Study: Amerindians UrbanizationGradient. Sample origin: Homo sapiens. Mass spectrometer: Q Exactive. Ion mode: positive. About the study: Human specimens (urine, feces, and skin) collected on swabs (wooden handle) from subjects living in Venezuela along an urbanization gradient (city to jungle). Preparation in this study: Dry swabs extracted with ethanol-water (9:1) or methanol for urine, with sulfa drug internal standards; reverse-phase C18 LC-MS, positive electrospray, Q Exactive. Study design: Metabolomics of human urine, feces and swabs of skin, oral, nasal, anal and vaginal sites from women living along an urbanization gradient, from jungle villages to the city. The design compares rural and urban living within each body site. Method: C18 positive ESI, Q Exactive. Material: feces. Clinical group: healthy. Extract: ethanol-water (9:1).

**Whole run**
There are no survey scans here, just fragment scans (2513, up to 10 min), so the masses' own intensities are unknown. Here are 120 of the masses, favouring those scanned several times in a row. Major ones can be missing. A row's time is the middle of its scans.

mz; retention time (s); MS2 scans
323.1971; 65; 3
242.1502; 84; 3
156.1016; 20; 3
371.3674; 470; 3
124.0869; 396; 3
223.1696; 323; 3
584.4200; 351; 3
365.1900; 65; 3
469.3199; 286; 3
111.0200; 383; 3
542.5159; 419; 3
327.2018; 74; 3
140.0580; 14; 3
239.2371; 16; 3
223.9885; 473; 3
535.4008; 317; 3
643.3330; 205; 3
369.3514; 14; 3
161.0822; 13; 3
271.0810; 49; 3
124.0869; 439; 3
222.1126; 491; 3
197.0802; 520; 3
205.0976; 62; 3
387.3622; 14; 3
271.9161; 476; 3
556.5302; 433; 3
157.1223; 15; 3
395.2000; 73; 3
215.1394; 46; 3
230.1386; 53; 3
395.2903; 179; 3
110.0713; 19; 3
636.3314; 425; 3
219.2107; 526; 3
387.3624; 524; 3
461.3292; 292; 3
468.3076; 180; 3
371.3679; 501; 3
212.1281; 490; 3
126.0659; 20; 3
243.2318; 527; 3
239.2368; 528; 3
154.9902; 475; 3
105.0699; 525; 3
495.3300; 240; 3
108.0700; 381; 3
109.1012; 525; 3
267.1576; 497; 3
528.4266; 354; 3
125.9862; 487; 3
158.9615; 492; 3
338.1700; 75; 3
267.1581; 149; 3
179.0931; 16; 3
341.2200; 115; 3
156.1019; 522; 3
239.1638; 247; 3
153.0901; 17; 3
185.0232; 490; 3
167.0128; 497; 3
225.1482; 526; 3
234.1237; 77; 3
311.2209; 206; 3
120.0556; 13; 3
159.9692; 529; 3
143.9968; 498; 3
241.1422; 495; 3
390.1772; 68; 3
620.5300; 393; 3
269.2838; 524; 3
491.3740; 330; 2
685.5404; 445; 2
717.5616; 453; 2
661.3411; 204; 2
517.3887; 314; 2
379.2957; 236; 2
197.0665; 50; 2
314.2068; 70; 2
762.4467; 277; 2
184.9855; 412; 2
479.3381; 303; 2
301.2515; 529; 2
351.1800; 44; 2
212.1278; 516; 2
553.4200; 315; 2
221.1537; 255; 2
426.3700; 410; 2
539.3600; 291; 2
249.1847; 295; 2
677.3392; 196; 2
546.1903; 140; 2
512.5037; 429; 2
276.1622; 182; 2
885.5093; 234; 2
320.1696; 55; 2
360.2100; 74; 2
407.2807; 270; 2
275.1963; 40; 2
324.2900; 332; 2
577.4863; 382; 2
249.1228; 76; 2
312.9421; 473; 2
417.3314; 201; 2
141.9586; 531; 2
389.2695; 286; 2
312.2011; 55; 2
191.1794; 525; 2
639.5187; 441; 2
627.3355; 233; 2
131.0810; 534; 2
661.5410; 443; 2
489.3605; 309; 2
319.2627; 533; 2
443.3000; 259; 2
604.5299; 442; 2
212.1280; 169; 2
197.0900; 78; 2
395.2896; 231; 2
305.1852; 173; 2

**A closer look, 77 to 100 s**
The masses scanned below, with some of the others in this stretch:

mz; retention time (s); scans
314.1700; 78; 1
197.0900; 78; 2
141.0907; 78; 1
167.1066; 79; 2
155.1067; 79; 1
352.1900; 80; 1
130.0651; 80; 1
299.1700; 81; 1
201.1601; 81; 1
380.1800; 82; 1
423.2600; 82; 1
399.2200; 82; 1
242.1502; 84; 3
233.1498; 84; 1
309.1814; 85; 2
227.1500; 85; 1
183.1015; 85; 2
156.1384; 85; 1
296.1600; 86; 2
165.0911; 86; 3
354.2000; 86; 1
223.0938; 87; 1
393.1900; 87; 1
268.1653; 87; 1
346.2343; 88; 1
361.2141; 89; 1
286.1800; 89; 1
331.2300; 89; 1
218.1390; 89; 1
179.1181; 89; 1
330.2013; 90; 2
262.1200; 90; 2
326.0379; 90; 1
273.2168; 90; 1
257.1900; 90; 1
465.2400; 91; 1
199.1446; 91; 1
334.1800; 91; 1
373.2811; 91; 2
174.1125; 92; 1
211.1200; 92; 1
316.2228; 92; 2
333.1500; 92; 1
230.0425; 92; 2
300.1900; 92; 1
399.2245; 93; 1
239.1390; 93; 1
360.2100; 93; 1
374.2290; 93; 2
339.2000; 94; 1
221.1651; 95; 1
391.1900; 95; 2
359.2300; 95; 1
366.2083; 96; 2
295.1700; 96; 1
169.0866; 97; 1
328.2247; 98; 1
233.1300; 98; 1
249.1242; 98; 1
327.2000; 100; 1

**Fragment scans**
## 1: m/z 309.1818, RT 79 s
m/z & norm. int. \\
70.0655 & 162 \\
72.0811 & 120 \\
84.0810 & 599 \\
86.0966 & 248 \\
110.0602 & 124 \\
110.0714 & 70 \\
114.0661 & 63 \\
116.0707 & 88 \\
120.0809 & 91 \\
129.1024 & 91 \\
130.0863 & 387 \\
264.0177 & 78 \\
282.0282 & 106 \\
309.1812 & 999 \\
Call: Ion formula probably C16H25N2O4+. Confidence 0.63.
Peak assignments: 70.0655 C4H8N+ | 72.0811 C4H10N+ | 84.0810 C5H10N+ | 86.0966 C5H12N+ | 110.0602 C6H8NO+ | 116.0707 C5H10NO2+ | 120.0809 C8H10N+ | 129.1024 C6H13N2O+ | 130.0863 C6H12NO2+ | 309.1812 C16H25N2O4+ (precursor)

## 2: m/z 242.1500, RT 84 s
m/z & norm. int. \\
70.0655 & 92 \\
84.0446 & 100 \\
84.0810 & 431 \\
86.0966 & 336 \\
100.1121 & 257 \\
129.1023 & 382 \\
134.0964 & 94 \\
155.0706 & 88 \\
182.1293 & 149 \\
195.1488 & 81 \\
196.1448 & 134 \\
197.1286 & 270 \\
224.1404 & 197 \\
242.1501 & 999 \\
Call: C11H20N3O3+; most likely C11H19N3O3 as [M+H]+. No structure assigned. Confidence 0.76.
Peak assignments: 70.0655 C4H8N+ | 84.0446 C4H6NO+ | 84.0810 C5H10N+ | 86.0966 C5H12N+ | 100.1121 C6H14N+ | 129.1023 C6H13N2O+ | 134.0964 C9H12N+ | 155.0706 C8H11O3+ loss of C3H9N3 | 182.1293 C9H16N3O+ loss of C2H4O2 | 196.1448 C10H18N3O+ loss of CH2O2 | 197.1286 C10H17N2O2+ loss of CH3NO | 224.1404 C11H18N3O2+ loss of H2O | 242.1501 C11H20N3O3+ (precursor)

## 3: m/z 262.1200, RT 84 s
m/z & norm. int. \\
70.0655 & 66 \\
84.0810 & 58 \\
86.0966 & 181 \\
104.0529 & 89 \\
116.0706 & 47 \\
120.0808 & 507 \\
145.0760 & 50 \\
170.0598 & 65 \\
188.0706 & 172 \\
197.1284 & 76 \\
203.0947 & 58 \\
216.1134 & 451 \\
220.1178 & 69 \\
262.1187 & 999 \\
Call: C13H16N3O3+; most likely C13H15N3O3 as [M+H]+. No structure assigned. Confidence 0.79. Likely class: Carboxylic acids and derivatives.
Peak assignments: 70.0655 C4H8N+ | 84.0810 C5H10N+ | 86.0966 C5H12N+ | 116.0706 C5H10NO2+ | 120.0808 C8H10N+ | 145.0760 C9H9N2+ | 170.0598 C11H8NO+ loss of C2H8N2O2 | 188.0706 C11H10NO2+ loss of C2H6N2O | 203.0947 C12H13NO2+• | 216.1134 C12H14N3O+ loss of CH2O2 | 262.1187 C13H16N3O3+ (precursor)

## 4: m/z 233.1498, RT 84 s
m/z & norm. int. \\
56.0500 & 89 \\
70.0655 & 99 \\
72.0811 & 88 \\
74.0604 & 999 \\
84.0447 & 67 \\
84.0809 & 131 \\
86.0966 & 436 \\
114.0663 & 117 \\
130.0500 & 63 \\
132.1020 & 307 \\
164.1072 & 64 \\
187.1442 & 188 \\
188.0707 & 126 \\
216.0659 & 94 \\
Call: The ion is C10H21N2O4+. Confidence 1.00.
Peak assignments: 56.0500 C3H6N+ | 70.0655 C4H8N+ | 72.0811 C4H10N+ | 74.0604 C3H8NO+ | 84.0447 C4H6NO+ | 84.0809 C5H10N+ | 86.0966 C5H12N+ | 130.0500 C5H8NO3+ | 132.1020 C6H14NO2+ | 187.1442 C9H19N2O2+ loss of CH2O2

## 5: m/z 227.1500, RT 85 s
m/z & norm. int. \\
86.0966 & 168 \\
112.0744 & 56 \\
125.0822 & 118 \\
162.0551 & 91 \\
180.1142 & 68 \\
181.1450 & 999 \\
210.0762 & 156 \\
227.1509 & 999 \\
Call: C10H19N4O2+; most likely C10H18N4O2 as [M+H]+. No structure assigned. Confidence 0.81.
Peak assignments: 86.0966 C5H12N+ | 125.0822 C5H9N4+ | 180.1142 C9H14N3O+ loss of CH5NO | 181.1450 C9H17N4+ loss of CH2O2 | 227.1509 C10H19N4O2+ (precursor)

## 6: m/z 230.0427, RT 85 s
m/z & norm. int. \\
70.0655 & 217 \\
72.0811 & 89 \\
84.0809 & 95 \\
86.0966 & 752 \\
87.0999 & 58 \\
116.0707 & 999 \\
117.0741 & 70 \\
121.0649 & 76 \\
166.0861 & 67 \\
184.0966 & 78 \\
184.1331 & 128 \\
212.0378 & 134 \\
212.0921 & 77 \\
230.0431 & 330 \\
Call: The ion is C10H9NNaO4+. Another ion of the same compound would help confirm this. Some main peaks are unassigned, so the spectrum may be mixed.

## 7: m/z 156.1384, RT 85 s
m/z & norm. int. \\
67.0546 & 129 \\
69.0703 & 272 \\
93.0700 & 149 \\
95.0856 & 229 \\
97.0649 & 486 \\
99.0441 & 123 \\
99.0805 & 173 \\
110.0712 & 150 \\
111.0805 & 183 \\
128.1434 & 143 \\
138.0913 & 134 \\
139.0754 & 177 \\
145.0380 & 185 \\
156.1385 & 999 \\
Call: C9H18NO+; most likely C9H17NO as [M+H]+. No structure assigned. Confidence 0.81.
Peak assignments: 67.0546 C5H7+ loss of C4H11NO | 69.0703 C5H9+ loss of C4H9NO | 93.0700 C7H9+ | 95.0856 C7H11+ loss of C2H7NO | 97.0649 C6H9O+ loss of C3H9N | 99.0805 C6H11O+ loss of C3H7N | 111.0805 C7H11O+ loss of C2H7N | 128.1434 C8H18N+ loss of CO | 156.1385 C9H18NO+ (precursor)

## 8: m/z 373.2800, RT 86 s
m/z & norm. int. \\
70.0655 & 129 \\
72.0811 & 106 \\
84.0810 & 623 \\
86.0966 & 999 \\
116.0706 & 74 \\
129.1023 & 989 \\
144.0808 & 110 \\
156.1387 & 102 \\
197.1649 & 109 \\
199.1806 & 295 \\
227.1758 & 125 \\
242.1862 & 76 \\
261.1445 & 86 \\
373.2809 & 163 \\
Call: C18H37N4O4+; most likely C18H36N4O4 as [M+H]+. No structure assigned. Confidence 0.97. Likely class: Polypeptides.
Peak assignments: 70.0655 C4H8N+ | 72.0811 C4H10N+ | 84.0810 C5H10N+ | 86.0966 C5H12N+ | 116.0706 C5H10NO2+ | 129.1023 C6H13N2O+ | 144.0808 C10H10N+ | 156.1387 C9H18NO+ | 197.1649 C11H21N2O+ | 199.1806 C11H23N2O+ | 227.1758 C12H23N2O2+ | 242.1862 C12H24N3O2+ | 373.2809 C18H37N4O4+ (precursor)
Ranked candidates for C18H36N4O4 [M+H]+: Lys-Leu-Leu, CC(C)CC(NC(=O)C(CC(C)C)NC(=O)C(N)CCCCN)C(=O)O, p=0.08 | Lys-Leu-Ile, CCC(C)C(NC(=O)C(CC(C)C)NC(=O)C(N)CCCCN)C(=O)O, p=0.04 | Lys-Ile-Leu, CCC(C)C(NC(=O)C(N)CCCCN)C(=O)NC(CC(C)C)C(=O)O, p=0.04 | Lys-Ile-Ile, CCC(C)C(NC(=O)C(NC(=O)C(N)CCCCN)C(C)CC)C(=O)O, p=0.04 | not listed, p=0.80

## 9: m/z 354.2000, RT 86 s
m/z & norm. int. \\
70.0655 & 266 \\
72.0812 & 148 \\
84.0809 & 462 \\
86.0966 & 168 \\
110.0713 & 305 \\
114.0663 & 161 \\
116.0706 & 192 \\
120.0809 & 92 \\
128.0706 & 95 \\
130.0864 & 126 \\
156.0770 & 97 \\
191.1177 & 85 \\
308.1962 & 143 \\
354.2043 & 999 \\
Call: The ion is C17H28N3O5+. Confidence 0.98.
Peak assignments: 70.0655 C4H8N+ | 72.0812 C4H10N+ | 84.0809 C5H10N+ | 86.0966 C5H12N+ | 110.0713 C5H8N3+ | 114.0663 C4H8N3O+ | 116.0706 C5H10NO2+ | 120.0809 C8H10N+ | 128.0706 C6H10NO2+ | 130.0864 C6H12NO2+ | 156.0770 C6H10N3O2+ | 191.1177 C11H15N2O+ | 308.1962 C16H26N3O3+ loss of CH2O2 | 354.2043 C17H28N3O5+ (precursor)

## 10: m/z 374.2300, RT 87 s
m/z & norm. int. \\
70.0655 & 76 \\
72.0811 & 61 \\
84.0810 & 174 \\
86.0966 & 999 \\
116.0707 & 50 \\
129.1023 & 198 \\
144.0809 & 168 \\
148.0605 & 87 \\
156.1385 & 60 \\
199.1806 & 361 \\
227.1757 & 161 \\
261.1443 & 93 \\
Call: Tentatively Ile-Ile-Glu, CCC(C)C(N)C(=O)NC(C(=O)NC(CCC(=O)O)C(=O)O)C(C)CC or a related isomer (C17H31N3O6, [M+H]+). Confidence 0.51.
Peak assignments: 70.0655 C4H8N+ | 72.0811 C4H10N+ | 84.0810 C5H10N+ | 86.0966 C5H12N+ | 116.0707 C5H10NO2+ | 129.1023 C6H13N2O+ | 144.0809 C10H10N+ | 148.0605 C5H10NO4+ | 156.1385 C9H18NO+ | 199.1806 C11H23N2O+ | 227.1757 C12H23N2O2+ | 261.1443 C11H21N2O5+
Ranked candidates for C17H31N3O6 [M+H]+: Ile-Ile-Glu, CCC(C)C(N)C(=O)NC(C(=O)NC(CCC(=O)O)C(=O)O)C(C)CC, p=0.16 | Leu-Leu-Glu, CC(C)CC(N)C(=O)NC(CC(C)C)C(=O)NC(CCC(=O)O)C(=O)O, p=0.10 | Ile-Leu-Glu, CCC(C)C(N)C(=O)NC(CC(C)C)C(=O)NC(CCC(=O)O)C(=O)O, p=0.07 | Leu-Ile-Glu, CCC(C)C(NC(=O)C(N)CC(C)C)C(=O)NC(CCC(=O)O)C(=O)O, p=0.05 | not listed, p=0.62

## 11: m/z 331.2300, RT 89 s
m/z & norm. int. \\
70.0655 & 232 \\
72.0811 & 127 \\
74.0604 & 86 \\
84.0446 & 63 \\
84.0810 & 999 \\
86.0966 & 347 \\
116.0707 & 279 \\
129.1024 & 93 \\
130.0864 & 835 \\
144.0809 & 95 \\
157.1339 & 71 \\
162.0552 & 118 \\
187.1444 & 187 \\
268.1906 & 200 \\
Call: Fragments with one fitting formula: 116.0707 C5H10NO2+, 86.0966 C5H12N+, 84.0810 C5H10N+, 84.0446 C4H6NO+, 74.0604 C3H8NO+, 72.0811 C4H10N+, 70.0655 C4H8N+. Often a marker: 86.0966 (leucine or isoleucine immonium), 84.0810 (lysine or pipecolate immonium), 70.0655 (proline immonium); isomers are possible.

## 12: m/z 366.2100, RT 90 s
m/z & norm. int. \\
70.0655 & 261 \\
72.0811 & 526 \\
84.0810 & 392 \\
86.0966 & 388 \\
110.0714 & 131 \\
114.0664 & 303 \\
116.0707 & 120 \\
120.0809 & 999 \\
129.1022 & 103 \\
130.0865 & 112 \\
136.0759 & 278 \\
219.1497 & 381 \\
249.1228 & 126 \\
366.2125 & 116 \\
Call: Ion formula probably C14H33NNaO8+. Another ion of the same compound would help confirm this. Confidence 0.84.
Peak assignments: 70.0655 C4H8N+ | 72.0811 C4H10N+ | 84.0810 C5H10N+ | 86.0966 C5H12N+ | 116.0707 C5H10NO2+ | 120.0809 C8H10N+ | 130.0865 C6H12NO2+ | 136.0759 C8H10NO+ | 366.2125 C14H33NNaO8+ (precursor)

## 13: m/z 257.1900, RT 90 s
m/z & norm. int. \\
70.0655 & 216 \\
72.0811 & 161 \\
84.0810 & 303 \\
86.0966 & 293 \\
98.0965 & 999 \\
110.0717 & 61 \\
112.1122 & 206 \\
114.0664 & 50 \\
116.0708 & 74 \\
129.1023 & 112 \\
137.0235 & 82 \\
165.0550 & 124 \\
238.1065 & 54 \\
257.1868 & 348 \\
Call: No confident match or formula.

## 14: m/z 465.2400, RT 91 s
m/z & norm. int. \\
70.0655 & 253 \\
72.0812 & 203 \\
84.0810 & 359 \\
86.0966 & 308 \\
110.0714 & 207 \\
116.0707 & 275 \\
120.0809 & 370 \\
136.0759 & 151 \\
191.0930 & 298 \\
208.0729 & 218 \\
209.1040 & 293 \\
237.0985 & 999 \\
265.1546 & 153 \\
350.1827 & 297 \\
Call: Fragments with one fitting formula: 120.0809 C8H10N+, 116.0707 C5H10NO2+, 86.0966 C5H12N+, 84.0810 C5H10N+, 72.0812 C4H10N+, 70.0655 C4H8N+. Often a marker: 120.0809 (phenylalanine immonium), 86.0966 (leucine or isoleucine immonium), 84.0810 (lysine or pipecolate immonium); isomers are possible.

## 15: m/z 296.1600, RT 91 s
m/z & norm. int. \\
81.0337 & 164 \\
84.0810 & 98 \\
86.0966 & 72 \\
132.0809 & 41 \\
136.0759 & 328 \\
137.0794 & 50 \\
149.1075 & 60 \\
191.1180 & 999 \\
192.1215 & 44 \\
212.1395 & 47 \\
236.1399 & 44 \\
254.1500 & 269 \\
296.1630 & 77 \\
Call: Ion formula probably C14H22N3O4+. Confidence 0.66.
Peak assignments: 81.0337 C5H5O+ | 84.0810 C5H10N+ | 86.0966 C5H12N+ | 132.0809 C9H10N+ | 136.0759 C8H10NO+ | 149.1075 C9H13N2+ | 191.1180 C11H15N2O+ | 212.1395 C10H18N3O2+ loss of C4H4O2 | 236.1399 C12H18N3O2+ loss of C2H4O2 | 254.1500 C12H20N3O3+ loss of C2H2O | 296.1630 C14H22N3O4+ (precursor)
Ranked candidates for C14H18N2O4 [M+NH4]+: 2-(2-acetamidopropanoylamino)-3-phenylpropanoic acid, CC(=O)NC(C)C(=O)NC(Cc1ccccc1)C(=O)O, p=0.15 | not listed, p=0.85

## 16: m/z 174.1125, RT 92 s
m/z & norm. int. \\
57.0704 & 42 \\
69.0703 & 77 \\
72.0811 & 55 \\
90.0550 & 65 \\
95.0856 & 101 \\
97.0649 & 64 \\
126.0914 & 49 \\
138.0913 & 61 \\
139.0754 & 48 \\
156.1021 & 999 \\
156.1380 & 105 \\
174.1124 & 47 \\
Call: C8H16NO3+; most likely C8H15NO3 as [M+H]+. No structure assigned. Confidence 0.93.
Peak assignments: 57.0704 C4H9+ | 69.0703 C5H9+ | 72.0811 C4H10N+ | 90.0550 C3H8NO2+ loss of C5H8O | 95.0856 C7H11+ loss of CH5NO3 | 97.0649 C6H9O+ loss of C2H7NO2 | 126.0914 C7H12NO+ loss of CH4O2 | 138.0913 C8H12NO+ loss of 2 H2O | 139.0754 C8H11O2+ loss of H2O + NH3 | 156.1021 C8H14NO2+ loss of H2O | 174.1124 C8H16NO3+ (precursor)

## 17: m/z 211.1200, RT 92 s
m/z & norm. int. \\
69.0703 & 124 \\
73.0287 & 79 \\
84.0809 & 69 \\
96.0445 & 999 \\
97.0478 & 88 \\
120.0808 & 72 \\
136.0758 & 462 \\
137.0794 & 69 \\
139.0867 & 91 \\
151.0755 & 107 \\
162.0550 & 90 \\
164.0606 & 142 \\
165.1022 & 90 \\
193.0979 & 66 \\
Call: Fragments with one fitting formula: 120.0808 C8H10N+, 84.0809 C5H10N+, 69.0703 C5H9+.

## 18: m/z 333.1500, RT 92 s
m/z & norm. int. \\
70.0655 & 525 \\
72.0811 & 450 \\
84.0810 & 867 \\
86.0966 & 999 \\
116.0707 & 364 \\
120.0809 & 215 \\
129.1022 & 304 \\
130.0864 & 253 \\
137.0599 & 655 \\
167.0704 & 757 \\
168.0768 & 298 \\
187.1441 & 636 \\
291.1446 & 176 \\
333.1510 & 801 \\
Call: Fragments with one fitting formula: 120.0809 C8H10N+, 116.0707 C5H10NO2+, 86.0966 C5H12N+, 84.0810 C5H10N+, 72.0811 C4H10N+, 70.0655 C4H8N+. Often a marker: 120.0809 (phenylalanine immonium), 86.0966 (leucine or isoleucine immonium), 84.0810 (lysine or pipecolate immonium); isomers are possible. Candidate ion formulas, none certain: C10H25N2O10+ 0.13.

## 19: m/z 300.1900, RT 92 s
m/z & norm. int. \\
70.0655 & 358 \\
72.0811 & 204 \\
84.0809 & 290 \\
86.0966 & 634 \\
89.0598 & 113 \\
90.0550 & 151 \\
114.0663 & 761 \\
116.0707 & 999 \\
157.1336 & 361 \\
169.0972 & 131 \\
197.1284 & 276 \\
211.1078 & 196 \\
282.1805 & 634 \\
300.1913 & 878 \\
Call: Ion formula probably C14H26N3O4+. Confidence 0.73.
Peak assignments: 70.0655 C4H8N+ | 72.0811 C4H10N+ | 84.0809 C5H10N+ | 86.0966 C5H12N+ | 90.0550 C3H8NO2+ | 114.0663 C4H8N3O+ | 116.0707 C5H10NO2+ | 157.1336 C8H17N2O+ | 169.0972 C8H13N2O2+ | 197.1284 C10H17N2O2+ | 211.1078 C10H15N2O3+ loss of C4H11NO | 282.1805 C14H24N3O3+ loss of H2O | 300.1913 C14H26N3O4+ (precursor)

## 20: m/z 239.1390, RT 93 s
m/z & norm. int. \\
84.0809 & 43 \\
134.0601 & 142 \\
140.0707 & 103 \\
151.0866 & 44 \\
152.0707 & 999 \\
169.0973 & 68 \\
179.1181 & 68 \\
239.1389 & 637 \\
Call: C12H19N2O3+; most likely C12H18N2O3 as [M+H]+. No structure assigned. Confidence 0.97.
Peak assignments: 84.0809 C5H10N+ | 134.0601 C8H8NO+ | 140.0707 C7H10NO2+ loss of C5H9NO | 151.0866 C8H11N2O+ loss of C4H8O2 | 152.0707 C8H10NO2+ loss of C4H9NO | 169.0973 C8H13N2O2+ loss of C4H6O | 179.1181 C10H15N2O+ loss of C2H4O2 | 239.1389 C12H19N2O3+ (precursor)
Ranked candidates for C12H18N2O3 [M+H]+: CCCC(=O)NCc1c(CO)cnc(C)c1O (in silico), p=0.07 | Cc1ncc(CO)c(CNC(=O)C(C)C)c1O, p=0.05 | not listed, p=0.88

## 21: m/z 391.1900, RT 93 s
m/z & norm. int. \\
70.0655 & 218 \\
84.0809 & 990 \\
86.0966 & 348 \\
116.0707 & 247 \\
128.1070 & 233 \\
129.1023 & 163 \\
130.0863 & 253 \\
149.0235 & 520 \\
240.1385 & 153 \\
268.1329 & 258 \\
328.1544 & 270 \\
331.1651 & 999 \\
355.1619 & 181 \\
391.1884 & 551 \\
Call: Fragments with one fitting formula: 116.0707 C5H10NO2+, 86.0966 C5H12N+, 84.0809 C5H10N+, 70.0655 C4H8N+. Often a marker: 84.0809 (lysine or pipecolate immonium), 70.0655 (proline immonium); isomers are possible.

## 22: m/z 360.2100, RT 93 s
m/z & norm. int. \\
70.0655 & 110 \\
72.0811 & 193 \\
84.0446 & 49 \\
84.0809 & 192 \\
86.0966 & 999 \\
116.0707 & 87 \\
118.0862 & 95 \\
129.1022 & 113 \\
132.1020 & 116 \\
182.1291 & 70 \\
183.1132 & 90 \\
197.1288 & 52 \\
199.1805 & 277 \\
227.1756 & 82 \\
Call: Fragments with one fitting formula: 118.0862 C5H12NO2+, 116.0707 C5H10NO2+, 86.0966 C5H12N+, 84.0809 C5H10N+, 72.0811 C4H10N+, 70.0655 C4H8N+. Often a marker: 86.0966 (leucine or isoleucine immonium), 84.0809 (lysine or pipecolate immonium); isomers are possible.

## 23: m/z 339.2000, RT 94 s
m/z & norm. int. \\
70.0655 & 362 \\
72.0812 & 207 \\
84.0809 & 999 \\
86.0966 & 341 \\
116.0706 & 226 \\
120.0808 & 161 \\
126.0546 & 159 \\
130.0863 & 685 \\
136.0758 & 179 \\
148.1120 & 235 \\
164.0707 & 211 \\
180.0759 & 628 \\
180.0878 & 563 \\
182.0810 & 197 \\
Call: Fragments with one fitting formula: 120.0808 C8H10N+, 116.0706 C5H10NO2+, 86.0966 C5H12N+, 84.0809 C5H10N+, 72.0812 C4H10N+, 70.0655 C4H8N+. Often a marker: 120.0808 (phenylalanine immonium), 86.0966 (leucine or isoleucine immonium), 84.0809 (lysine or pipecolate immonium); isomers are possible.

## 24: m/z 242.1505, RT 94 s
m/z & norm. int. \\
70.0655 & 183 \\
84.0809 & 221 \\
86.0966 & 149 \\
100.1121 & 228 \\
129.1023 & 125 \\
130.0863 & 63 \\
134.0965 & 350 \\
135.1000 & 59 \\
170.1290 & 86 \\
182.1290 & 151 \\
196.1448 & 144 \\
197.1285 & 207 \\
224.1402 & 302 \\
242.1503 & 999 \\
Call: Ion formula probably C11H20N3O3+. Confidence 0.59.
Peak assignments: 70.0655 C4H8N+ | 84.0809 C5H10N+ | 86.0966 C5H12N+ | 100.1121 C6H14N+ | 129.1023 C6H13N2O+ | 130.0863 C6H12NO2+ | 134.0965 C9H12N+ | 170.1290 C8H16N3O+ loss of C3H4O2 | 182.1290 C9H16N3O+ loss of C2H4O2 | 196.1448 C10H18N3O+ loss of CH2O2 | 197.1285 C10H17N2O2+ loss of CH3NO | 224.1402 C11H18N3O2+ loss of H2O | 242.1503 C11H20N3O3+ (precursor)
Ranked candidates for C11H19N3O3 [M+H]+: N6-[(2R)-3,4-Dihydro-2H-pyrrol-2-ylcarbonyl]-lysine, NC(CCCCNC(=O)C1CCC=N1)C(=O)O, p=0.15 | not listed, p=0.85

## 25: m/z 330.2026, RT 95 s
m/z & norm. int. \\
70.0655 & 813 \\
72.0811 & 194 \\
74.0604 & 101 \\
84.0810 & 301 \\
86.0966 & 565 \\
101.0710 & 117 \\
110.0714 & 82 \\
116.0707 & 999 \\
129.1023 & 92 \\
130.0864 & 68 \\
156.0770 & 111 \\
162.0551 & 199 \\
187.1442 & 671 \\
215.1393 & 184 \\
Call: C15H28N3O5+; most likely C15H27N3O5 as [M+H]+. No structure assigned. Confidence 0.95.
Peak assignments: 70.0655 C4H8N+ | 72.0811 C4H10N+ | 74.0604 C3H8NO+ | 84.0810 C5H10N+ | 86.0966 C5H12N+ | 101.0710 C4H9N2O+ | 110.0714 C5H8N3+ | 116.0707 C5H10NO2+ | 129.1023 C6H13N2O+ | 130.0864 C6H12NO2+ | 156.0770 C6H10N3O2+ | 162.0551 C9H8NO2+ | 187.1442 C9H19N2O2+ | 215.1393 C10H19N2O3+
Ranked candidates for C15H27N3O5 [M+H]+: Thr-Ile-Pro, CCC(C)C(NC(=O)C(N)C(C)O)C(=O)N1CCCC1C(=O)O, p=0.17 | Thr-Leu-Pro, CC(C)CC(NC(=O)C(N)C(C)O)C(=O)N1CCCC1C(=O)O, p=0.09 | not listed, p=0.74

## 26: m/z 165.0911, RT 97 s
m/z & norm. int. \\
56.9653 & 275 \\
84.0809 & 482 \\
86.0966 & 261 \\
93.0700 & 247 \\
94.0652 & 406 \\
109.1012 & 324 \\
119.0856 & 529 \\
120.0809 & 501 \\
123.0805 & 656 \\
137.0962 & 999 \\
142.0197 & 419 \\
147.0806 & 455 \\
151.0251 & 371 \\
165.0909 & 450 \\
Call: Precursor loses H2O to 147.0806, CO to 137.0962, C2H2O to 123.0805, CH2O2 to 119.0856. Fragments with one fitting formula: 120.0809 C8H10N+, 119.0856 C9H11+, 109.1012 C8H13+, 94.0652 C6H8N+, 93.0700 C7H9+, 86.0966 C5H12N+, 84.0809 C5H10N+. Often a marker: 120.0809 (phenylalanine immonium), 86.0966 (leucine or isoleucine immonium), 84.0809 (lysine or pipecolate immonium); isomers are possible.

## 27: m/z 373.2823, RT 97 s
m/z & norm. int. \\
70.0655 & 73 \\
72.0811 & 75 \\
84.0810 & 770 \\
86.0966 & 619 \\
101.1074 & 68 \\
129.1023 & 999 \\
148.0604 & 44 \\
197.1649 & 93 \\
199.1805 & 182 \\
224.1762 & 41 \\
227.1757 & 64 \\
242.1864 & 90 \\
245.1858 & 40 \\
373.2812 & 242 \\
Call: Tentatively Lys-Ile-Leu, CCC(C)C(NC(=O)C(N)CCCCN)C(=O)NC(CC(C)C)C(=O)O or a related isomer (C18H36N4O4, [M+H]+). Confidence 0.52.
Peak assignments: 70.0655 C4H8N+ | 72.0811 C4H10N+ | 84.0810 C5H10N+ | 86.0966 C5H12N+ | 101.1074 C5H13N2+ | 129.1023 C6H13N2O+ | 148.0604 C5H10NO4+ | 197.1649 C11H21N2O+ | 199.1805 C11H23N2O+ | 224.1762 C12H22N3O+ | 227.1757 C12H23N2O2+ | 242.1864 C12H24N3O2+ | 245.1858 C12H25N2O3+ | 373.2812 C18H37N4O4+ (precursor)

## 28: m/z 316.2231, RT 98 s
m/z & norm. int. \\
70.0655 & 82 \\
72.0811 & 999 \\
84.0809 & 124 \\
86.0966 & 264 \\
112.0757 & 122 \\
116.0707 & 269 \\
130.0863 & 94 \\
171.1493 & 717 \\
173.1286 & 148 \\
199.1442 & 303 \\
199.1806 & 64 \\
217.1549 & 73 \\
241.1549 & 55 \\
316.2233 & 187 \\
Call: Tentatively CC(C)C(N)C(=O)NC(C(=O)NC(C(=O)O)C(C)C)C(C)C or a related isomer (C15H29N3O4, [M+H]+). Confidence 0.70. Likely class: Polypeptides.
Peak assignments: 70.0655 C4H8N+ | 72.0811 C4H10N+ | 84.0809 C5H10N+ | 86.0966 C5H12N+ | 112.0757 C6H10NO+ | 116.0707 C5H10NO2+ | 130.0863 C6H12NO2+ | 171.1493 C9H19N2O+ | 173.1286 C8H17N2O2+ | 199.1442 C10H19N2O2+ | 199.1806 C11H23N2O+ | 217.1549 C10H21N2O3+ loss of C5H9NO | 241.1549 C12H21N2O3+ loss of C3H9NO | 316.2233 C15H30N3O4+ (precursor)

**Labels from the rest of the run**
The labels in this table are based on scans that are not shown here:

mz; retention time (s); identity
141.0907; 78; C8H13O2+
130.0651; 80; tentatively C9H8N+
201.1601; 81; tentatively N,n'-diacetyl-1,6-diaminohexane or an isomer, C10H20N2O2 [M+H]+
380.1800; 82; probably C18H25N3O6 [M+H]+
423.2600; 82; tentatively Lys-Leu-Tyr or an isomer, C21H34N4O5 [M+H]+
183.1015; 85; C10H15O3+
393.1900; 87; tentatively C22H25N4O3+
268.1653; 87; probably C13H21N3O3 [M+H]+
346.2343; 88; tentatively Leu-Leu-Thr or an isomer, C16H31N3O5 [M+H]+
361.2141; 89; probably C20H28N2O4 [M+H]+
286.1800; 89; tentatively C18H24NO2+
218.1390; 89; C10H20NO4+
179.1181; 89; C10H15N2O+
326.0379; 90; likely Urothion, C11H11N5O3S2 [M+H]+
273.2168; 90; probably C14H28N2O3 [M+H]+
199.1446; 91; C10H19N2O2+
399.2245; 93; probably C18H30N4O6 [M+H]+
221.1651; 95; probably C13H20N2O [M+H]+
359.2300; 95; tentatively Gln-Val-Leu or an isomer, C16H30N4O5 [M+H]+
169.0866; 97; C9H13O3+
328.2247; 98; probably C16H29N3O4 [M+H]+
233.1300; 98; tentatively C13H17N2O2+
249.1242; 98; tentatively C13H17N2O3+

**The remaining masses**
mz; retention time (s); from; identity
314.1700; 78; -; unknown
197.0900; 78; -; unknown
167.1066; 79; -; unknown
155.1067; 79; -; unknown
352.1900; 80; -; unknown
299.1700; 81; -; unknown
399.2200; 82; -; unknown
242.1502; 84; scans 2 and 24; probably C11H19N3O3 [M+H]+
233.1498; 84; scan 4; C10H21N2O4+
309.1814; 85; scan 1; tentatively C16H25N2O4+
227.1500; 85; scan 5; probably C10H18N4O2 [M+H]+
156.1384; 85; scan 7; probably C9H17NO [M+H]+
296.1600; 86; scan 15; tentatively C14H22N3O4+
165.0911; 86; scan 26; unknown
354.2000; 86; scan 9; C17H28N3O5+
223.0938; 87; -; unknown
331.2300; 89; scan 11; unknown
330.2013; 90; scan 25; probably C15H27N3O5 [M+H]+
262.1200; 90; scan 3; probably C13H15N3O3 [M+H]+
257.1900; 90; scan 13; unknown
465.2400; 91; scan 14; unknown
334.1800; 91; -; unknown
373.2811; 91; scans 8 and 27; tentatively Lys-Ile-Leu or an isomer, C18H36N4O4 [M+H]+
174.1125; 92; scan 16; probably C8H15NO3 [M+H]+
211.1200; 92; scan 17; unknown
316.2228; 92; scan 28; tentatively CC(C)C(N)C(=O)NC(C(=O)NC(C(=O)O)C(C)C)C(C)C or an isomer, C15H29N3O4 [M+H]+
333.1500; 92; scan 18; unknown
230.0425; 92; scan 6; probably C10H9NNaO4+ (the spectrum may be mixed)
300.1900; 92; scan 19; tentatively C14H26N3O4+
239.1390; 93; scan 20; probably C12H18N2O3 [M+H]+
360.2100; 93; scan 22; unknown
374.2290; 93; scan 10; tentatively Ile-Ile-Glu or an isomer, C17H31N3O6 [M+H]+
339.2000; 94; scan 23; unknown
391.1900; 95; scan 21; unknown
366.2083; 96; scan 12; tentatively C14H33NNaO8+
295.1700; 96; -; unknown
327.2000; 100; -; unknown